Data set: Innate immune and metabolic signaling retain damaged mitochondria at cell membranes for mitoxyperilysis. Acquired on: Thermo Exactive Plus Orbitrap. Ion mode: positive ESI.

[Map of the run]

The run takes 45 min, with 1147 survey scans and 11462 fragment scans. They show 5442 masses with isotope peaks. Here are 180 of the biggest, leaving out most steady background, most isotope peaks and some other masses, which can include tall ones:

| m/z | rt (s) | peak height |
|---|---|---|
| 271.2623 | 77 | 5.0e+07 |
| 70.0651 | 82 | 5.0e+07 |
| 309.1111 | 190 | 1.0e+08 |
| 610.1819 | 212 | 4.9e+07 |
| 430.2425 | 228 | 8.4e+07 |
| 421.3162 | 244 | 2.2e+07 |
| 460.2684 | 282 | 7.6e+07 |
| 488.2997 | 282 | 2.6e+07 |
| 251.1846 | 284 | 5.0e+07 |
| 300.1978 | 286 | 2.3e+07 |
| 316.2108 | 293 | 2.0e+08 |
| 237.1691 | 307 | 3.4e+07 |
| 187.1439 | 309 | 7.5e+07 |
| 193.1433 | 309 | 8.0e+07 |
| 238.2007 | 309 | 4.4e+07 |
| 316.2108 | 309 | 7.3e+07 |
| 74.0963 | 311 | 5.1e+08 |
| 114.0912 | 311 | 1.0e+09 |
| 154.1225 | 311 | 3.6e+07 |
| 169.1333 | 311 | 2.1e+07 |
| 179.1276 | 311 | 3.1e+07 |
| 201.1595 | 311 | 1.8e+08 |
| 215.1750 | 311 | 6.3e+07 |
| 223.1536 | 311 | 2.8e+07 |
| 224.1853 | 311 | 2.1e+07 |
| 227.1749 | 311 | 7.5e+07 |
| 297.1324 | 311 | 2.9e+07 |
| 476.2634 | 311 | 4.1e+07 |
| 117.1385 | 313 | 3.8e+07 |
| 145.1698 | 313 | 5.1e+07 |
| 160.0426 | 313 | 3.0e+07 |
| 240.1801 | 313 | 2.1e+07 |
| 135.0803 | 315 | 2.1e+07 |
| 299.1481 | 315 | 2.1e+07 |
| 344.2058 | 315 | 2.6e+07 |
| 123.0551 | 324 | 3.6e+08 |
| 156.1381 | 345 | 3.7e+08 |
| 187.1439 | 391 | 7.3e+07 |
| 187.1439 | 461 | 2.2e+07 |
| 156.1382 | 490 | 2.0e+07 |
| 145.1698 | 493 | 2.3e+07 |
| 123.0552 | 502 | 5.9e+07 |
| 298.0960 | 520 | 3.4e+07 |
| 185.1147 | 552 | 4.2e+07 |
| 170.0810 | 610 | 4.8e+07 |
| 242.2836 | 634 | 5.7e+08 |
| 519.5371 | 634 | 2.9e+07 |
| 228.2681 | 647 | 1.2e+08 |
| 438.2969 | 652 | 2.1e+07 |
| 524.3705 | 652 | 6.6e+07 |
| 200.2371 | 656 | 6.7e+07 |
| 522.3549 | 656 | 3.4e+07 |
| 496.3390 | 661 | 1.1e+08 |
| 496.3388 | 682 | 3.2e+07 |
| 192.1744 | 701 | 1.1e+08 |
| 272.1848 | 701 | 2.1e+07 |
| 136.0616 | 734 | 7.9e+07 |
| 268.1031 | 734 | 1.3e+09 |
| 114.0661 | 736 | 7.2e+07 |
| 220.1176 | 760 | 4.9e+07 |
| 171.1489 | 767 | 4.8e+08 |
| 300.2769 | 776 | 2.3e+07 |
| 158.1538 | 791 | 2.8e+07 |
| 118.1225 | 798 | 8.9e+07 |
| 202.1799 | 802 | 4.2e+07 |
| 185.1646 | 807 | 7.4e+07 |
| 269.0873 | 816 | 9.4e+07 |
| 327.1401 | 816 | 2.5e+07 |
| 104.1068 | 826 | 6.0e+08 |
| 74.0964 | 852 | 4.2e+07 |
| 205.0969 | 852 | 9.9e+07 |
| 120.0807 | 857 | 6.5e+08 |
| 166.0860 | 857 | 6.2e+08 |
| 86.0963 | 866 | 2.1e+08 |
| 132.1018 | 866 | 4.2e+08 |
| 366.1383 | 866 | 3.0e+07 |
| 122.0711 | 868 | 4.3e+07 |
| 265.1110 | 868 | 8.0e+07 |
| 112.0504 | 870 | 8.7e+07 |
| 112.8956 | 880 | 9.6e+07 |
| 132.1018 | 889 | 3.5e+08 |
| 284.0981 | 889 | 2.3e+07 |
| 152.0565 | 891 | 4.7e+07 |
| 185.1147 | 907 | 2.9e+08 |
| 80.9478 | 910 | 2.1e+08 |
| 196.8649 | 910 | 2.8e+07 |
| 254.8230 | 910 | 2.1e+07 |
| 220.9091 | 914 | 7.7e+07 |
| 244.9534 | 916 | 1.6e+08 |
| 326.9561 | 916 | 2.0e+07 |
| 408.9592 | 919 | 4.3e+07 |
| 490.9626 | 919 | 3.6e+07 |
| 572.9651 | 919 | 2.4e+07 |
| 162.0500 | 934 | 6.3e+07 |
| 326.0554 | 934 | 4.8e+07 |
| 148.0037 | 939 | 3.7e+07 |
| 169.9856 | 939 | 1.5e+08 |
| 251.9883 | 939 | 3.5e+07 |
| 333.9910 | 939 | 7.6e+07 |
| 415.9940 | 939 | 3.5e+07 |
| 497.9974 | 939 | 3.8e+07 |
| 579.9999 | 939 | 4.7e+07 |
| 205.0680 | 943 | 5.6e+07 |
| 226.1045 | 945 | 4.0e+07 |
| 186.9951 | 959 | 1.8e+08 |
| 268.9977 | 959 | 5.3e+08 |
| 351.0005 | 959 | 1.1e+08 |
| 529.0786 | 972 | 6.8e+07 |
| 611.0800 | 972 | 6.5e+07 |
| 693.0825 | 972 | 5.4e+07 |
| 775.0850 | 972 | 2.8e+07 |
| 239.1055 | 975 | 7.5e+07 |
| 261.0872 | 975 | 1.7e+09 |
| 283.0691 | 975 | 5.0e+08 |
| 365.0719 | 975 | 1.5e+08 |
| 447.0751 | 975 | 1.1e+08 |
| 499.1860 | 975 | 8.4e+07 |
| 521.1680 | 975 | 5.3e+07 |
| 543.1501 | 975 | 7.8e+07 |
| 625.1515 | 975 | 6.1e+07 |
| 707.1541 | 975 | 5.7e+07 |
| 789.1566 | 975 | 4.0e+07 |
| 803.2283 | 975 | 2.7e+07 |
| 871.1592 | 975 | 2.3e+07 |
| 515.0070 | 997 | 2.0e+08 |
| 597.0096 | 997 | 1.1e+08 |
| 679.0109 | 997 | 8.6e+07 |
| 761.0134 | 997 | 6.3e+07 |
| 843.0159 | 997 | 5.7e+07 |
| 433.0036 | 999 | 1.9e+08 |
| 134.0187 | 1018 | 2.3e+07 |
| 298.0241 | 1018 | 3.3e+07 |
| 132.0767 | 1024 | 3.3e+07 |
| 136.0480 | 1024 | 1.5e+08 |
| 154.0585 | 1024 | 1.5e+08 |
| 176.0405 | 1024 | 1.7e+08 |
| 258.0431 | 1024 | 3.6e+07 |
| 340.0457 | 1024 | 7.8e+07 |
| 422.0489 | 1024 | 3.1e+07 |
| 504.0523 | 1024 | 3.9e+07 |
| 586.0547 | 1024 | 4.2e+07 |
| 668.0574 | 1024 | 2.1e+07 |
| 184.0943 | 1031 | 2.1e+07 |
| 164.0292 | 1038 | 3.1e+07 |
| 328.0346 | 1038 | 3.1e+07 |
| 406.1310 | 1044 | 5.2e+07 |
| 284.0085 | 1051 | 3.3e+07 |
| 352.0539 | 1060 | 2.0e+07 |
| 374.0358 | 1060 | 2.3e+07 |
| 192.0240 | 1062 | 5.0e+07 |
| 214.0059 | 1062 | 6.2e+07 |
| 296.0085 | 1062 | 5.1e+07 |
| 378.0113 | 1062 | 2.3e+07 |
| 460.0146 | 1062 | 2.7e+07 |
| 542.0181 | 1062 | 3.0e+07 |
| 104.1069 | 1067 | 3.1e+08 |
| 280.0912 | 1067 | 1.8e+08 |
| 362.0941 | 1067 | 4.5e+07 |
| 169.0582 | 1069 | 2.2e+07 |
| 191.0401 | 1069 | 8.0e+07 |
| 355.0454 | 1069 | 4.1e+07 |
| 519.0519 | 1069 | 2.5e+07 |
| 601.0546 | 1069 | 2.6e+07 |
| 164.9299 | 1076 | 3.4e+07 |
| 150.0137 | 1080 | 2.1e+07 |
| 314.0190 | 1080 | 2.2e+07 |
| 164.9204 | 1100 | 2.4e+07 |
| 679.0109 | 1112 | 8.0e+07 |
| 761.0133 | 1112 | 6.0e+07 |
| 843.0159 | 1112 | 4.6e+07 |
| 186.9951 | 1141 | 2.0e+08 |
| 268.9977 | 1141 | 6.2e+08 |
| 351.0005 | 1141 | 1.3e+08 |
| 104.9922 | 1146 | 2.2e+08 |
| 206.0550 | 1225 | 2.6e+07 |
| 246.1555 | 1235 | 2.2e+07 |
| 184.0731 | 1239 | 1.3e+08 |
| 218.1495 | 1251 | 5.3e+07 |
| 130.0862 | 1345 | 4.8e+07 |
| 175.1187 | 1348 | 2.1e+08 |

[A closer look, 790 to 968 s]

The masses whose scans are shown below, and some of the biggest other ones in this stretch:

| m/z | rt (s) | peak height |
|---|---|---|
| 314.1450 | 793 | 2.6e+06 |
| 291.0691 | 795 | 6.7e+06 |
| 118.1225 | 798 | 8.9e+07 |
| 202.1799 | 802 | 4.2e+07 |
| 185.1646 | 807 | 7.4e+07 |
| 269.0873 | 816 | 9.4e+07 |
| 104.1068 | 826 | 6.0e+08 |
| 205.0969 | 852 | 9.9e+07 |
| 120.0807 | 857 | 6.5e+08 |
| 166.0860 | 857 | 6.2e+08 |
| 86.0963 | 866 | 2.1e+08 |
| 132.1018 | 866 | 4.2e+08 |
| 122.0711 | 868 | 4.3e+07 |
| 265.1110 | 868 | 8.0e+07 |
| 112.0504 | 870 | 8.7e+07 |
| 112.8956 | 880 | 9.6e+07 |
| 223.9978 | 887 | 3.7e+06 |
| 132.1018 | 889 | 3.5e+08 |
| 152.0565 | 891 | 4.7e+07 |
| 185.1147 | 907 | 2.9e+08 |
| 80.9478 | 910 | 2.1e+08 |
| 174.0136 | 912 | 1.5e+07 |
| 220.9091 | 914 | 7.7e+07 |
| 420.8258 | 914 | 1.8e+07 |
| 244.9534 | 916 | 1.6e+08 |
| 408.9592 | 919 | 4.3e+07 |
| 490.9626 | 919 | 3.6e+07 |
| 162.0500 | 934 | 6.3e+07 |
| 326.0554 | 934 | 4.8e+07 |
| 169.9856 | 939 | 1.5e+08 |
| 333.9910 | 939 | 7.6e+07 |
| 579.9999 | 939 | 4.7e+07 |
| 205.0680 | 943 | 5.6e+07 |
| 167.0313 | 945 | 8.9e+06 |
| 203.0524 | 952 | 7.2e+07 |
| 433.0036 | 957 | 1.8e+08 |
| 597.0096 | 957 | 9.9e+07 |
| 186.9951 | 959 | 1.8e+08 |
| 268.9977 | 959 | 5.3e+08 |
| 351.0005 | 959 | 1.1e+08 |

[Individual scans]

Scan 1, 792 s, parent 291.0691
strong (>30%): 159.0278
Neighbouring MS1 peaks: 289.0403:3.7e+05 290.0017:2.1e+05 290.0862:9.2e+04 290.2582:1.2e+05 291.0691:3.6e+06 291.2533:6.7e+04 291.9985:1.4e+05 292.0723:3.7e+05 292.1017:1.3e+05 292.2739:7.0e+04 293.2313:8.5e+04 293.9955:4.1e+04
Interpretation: [M+Na]+ of C10H12N4O5; best candidate, uncertain: Inosine, O=c1nc[nH]c2c1ncn2C1OC(CO)C(O)C1O. Another ion of the same compound would help confirm this. (p = 0.69).
Peaks: 159.0278 = C5H4N4NaO+

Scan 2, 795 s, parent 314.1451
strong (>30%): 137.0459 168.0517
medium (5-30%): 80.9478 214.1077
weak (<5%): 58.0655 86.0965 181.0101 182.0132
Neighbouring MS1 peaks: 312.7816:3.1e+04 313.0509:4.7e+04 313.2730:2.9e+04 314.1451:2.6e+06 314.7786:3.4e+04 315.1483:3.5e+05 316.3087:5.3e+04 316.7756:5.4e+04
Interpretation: Ion formula probably C12H20N5O5+. (p = 0.73).
Peaks: 137.0459 = C5H5N4O+; 168.0517 = C5H6N5O2+; 214.1077 = C10H16NO4+

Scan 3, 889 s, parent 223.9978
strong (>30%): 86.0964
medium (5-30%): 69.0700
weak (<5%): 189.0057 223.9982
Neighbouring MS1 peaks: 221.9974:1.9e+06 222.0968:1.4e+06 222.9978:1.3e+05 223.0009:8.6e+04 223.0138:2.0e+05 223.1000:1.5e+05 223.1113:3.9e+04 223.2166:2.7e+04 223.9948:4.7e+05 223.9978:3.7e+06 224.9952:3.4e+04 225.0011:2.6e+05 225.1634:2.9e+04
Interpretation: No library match. Formula: undetermined.

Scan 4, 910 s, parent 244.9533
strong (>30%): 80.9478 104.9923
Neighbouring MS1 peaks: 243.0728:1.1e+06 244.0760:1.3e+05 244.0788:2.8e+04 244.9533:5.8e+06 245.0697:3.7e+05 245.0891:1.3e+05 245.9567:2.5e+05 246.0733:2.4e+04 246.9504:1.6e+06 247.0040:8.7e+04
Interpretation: Reads as inorganic or metal-containing ion. (p = 0.80)

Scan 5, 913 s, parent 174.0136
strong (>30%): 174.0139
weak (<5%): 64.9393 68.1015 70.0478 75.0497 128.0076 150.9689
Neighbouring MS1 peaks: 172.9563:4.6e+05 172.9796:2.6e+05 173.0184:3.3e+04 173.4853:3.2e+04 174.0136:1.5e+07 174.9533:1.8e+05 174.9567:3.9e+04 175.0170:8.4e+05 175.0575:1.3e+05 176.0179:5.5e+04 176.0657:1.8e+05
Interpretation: Reads as inorganic or metal-containing ion. A better scan would help confirm this. (p = 0.78)

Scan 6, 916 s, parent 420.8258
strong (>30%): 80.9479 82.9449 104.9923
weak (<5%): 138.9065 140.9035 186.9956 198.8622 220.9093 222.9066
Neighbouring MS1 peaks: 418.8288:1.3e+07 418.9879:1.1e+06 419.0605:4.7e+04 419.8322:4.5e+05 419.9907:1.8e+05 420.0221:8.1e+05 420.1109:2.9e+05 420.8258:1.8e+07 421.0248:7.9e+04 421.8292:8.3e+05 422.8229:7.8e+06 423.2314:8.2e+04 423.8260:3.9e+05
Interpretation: Reads as inorganic or metal-containing ion. (p = 0.80)

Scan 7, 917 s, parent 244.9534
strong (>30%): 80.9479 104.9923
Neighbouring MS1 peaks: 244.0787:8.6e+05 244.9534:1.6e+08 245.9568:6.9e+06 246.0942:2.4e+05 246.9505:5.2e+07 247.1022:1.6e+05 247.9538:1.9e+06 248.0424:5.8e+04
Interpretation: Reads as inorganic or metal-containing ion. (p = 0.80)

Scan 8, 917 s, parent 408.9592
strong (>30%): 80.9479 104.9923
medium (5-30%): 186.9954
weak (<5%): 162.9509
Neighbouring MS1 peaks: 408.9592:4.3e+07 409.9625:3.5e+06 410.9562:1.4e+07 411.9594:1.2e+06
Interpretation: Probably not a sample metabolite as such: salt cluster ion, C8H12O8ClNa6+. (p = 0.95)

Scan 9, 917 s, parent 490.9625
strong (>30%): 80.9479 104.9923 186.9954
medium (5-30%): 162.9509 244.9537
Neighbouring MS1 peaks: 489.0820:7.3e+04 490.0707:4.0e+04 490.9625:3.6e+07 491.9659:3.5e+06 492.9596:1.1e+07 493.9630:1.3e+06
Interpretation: Probably not a sample metabolite as such: salt cluster ion, C10H15O10ClNa7+. (p = 0.83)

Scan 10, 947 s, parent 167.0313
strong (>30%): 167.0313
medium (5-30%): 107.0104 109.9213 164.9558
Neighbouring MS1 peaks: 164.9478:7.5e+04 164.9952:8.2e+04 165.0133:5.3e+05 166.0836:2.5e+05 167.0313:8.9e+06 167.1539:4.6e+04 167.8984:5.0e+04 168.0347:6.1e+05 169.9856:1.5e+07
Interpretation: Ion formula probably C6H8NaO4+. (p = 0.81).
Candidates for C6H8O4 [M+Na]+, with the chance of each: 0.07 [(E)-2-acetyloxyethenyl] acetate, CC(=O)OC=COC(C)=O; 0.03 methyl (E)-3-acetyloxyprop-2-enoate, COC(=O)C=COC(C)=O; 0.90 not listed
Peaks: 107.0104 = C4H4NaO2+ loss of C2H4O2; 167.0313 = C6H8NaO4+ (precursor)

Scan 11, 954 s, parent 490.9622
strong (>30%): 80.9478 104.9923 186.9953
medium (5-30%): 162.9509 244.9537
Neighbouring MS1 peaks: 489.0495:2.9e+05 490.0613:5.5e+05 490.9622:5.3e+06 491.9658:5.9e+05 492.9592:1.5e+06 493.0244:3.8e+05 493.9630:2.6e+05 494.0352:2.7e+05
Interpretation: Probably not a sample metabolite as such: salt cluster ion, C10H15O10ClNa7+. (p = 0.83)

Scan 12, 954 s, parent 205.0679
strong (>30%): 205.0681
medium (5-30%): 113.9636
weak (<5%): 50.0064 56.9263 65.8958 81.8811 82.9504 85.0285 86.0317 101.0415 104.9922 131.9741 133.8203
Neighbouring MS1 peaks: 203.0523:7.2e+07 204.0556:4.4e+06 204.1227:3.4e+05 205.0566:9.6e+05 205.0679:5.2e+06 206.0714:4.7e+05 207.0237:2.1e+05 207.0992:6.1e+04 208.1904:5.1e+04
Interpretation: Ion formula probably C6H14NaO6+. A better scan would help confirm this.

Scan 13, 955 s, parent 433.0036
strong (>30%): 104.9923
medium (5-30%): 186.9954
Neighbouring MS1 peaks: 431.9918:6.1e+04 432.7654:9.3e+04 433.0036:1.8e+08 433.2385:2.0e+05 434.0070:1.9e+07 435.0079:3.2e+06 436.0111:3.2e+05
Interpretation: Probably not a sample metabolite as such: salt cluster ion, C10H15O10Na6+. (p = 0.87)

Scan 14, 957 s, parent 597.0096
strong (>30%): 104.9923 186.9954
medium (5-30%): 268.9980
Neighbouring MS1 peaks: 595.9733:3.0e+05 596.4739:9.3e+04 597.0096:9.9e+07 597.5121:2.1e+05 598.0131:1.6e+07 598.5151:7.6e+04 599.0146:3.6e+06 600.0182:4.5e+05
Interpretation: Probably not a sample metabolite as such: salt cluster ion, C14H21O14Na8+. (p = 0.92)

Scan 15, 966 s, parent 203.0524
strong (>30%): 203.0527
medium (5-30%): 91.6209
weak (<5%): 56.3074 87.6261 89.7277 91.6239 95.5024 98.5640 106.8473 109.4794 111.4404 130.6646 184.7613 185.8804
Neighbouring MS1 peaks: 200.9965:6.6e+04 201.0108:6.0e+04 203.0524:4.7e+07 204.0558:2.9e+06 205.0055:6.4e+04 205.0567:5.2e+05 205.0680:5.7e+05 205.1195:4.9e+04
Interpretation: Ion formula probably C6H12NaO6+. A better scan would help confirm this.

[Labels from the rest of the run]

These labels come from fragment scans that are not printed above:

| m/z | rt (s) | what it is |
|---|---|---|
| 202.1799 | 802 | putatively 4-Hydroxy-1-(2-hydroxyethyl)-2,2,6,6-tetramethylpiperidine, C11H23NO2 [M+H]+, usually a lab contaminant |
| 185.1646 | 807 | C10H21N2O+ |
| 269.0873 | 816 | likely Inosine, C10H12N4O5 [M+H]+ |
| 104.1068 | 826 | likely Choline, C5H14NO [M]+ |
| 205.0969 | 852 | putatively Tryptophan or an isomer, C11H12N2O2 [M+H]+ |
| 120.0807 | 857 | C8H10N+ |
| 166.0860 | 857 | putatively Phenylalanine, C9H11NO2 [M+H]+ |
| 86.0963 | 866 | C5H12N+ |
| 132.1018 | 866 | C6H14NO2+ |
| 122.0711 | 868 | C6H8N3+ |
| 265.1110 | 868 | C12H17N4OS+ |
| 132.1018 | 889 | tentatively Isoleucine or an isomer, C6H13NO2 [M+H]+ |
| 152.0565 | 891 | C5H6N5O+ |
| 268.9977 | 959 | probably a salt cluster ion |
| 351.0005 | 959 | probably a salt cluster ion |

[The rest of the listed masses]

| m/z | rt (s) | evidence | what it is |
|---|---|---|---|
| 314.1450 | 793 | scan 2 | tentatively C12H20N5O5+ |
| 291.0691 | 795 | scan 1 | tentatively Inosine, C10H12N4O5 [M+Na]+ |
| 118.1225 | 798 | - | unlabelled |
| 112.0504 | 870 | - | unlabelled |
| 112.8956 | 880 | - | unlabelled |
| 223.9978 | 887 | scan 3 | unlabelled |
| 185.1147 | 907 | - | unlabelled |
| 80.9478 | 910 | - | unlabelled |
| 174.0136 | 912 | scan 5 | probably an inorganic or metal-containing ion |
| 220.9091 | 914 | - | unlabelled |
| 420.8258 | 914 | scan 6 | probably an inorganic or metal-containing ion |
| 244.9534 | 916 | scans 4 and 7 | probably an inorganic or metal-containing ion |
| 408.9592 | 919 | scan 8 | probably a salt cluster ion |
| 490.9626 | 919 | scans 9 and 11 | probably a salt cluster ion |
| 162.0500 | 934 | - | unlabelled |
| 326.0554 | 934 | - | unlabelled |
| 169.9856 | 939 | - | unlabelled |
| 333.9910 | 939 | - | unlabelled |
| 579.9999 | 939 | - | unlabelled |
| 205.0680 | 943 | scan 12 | tentatively C6H14NaO6+ |
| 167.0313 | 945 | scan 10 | tentatively C6H8NaO4+ |
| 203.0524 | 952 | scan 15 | tentatively C6H12NaO6+ |
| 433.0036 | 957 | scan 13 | probably a salt cluster ion |
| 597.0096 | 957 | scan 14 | probably a salt cluster ion |
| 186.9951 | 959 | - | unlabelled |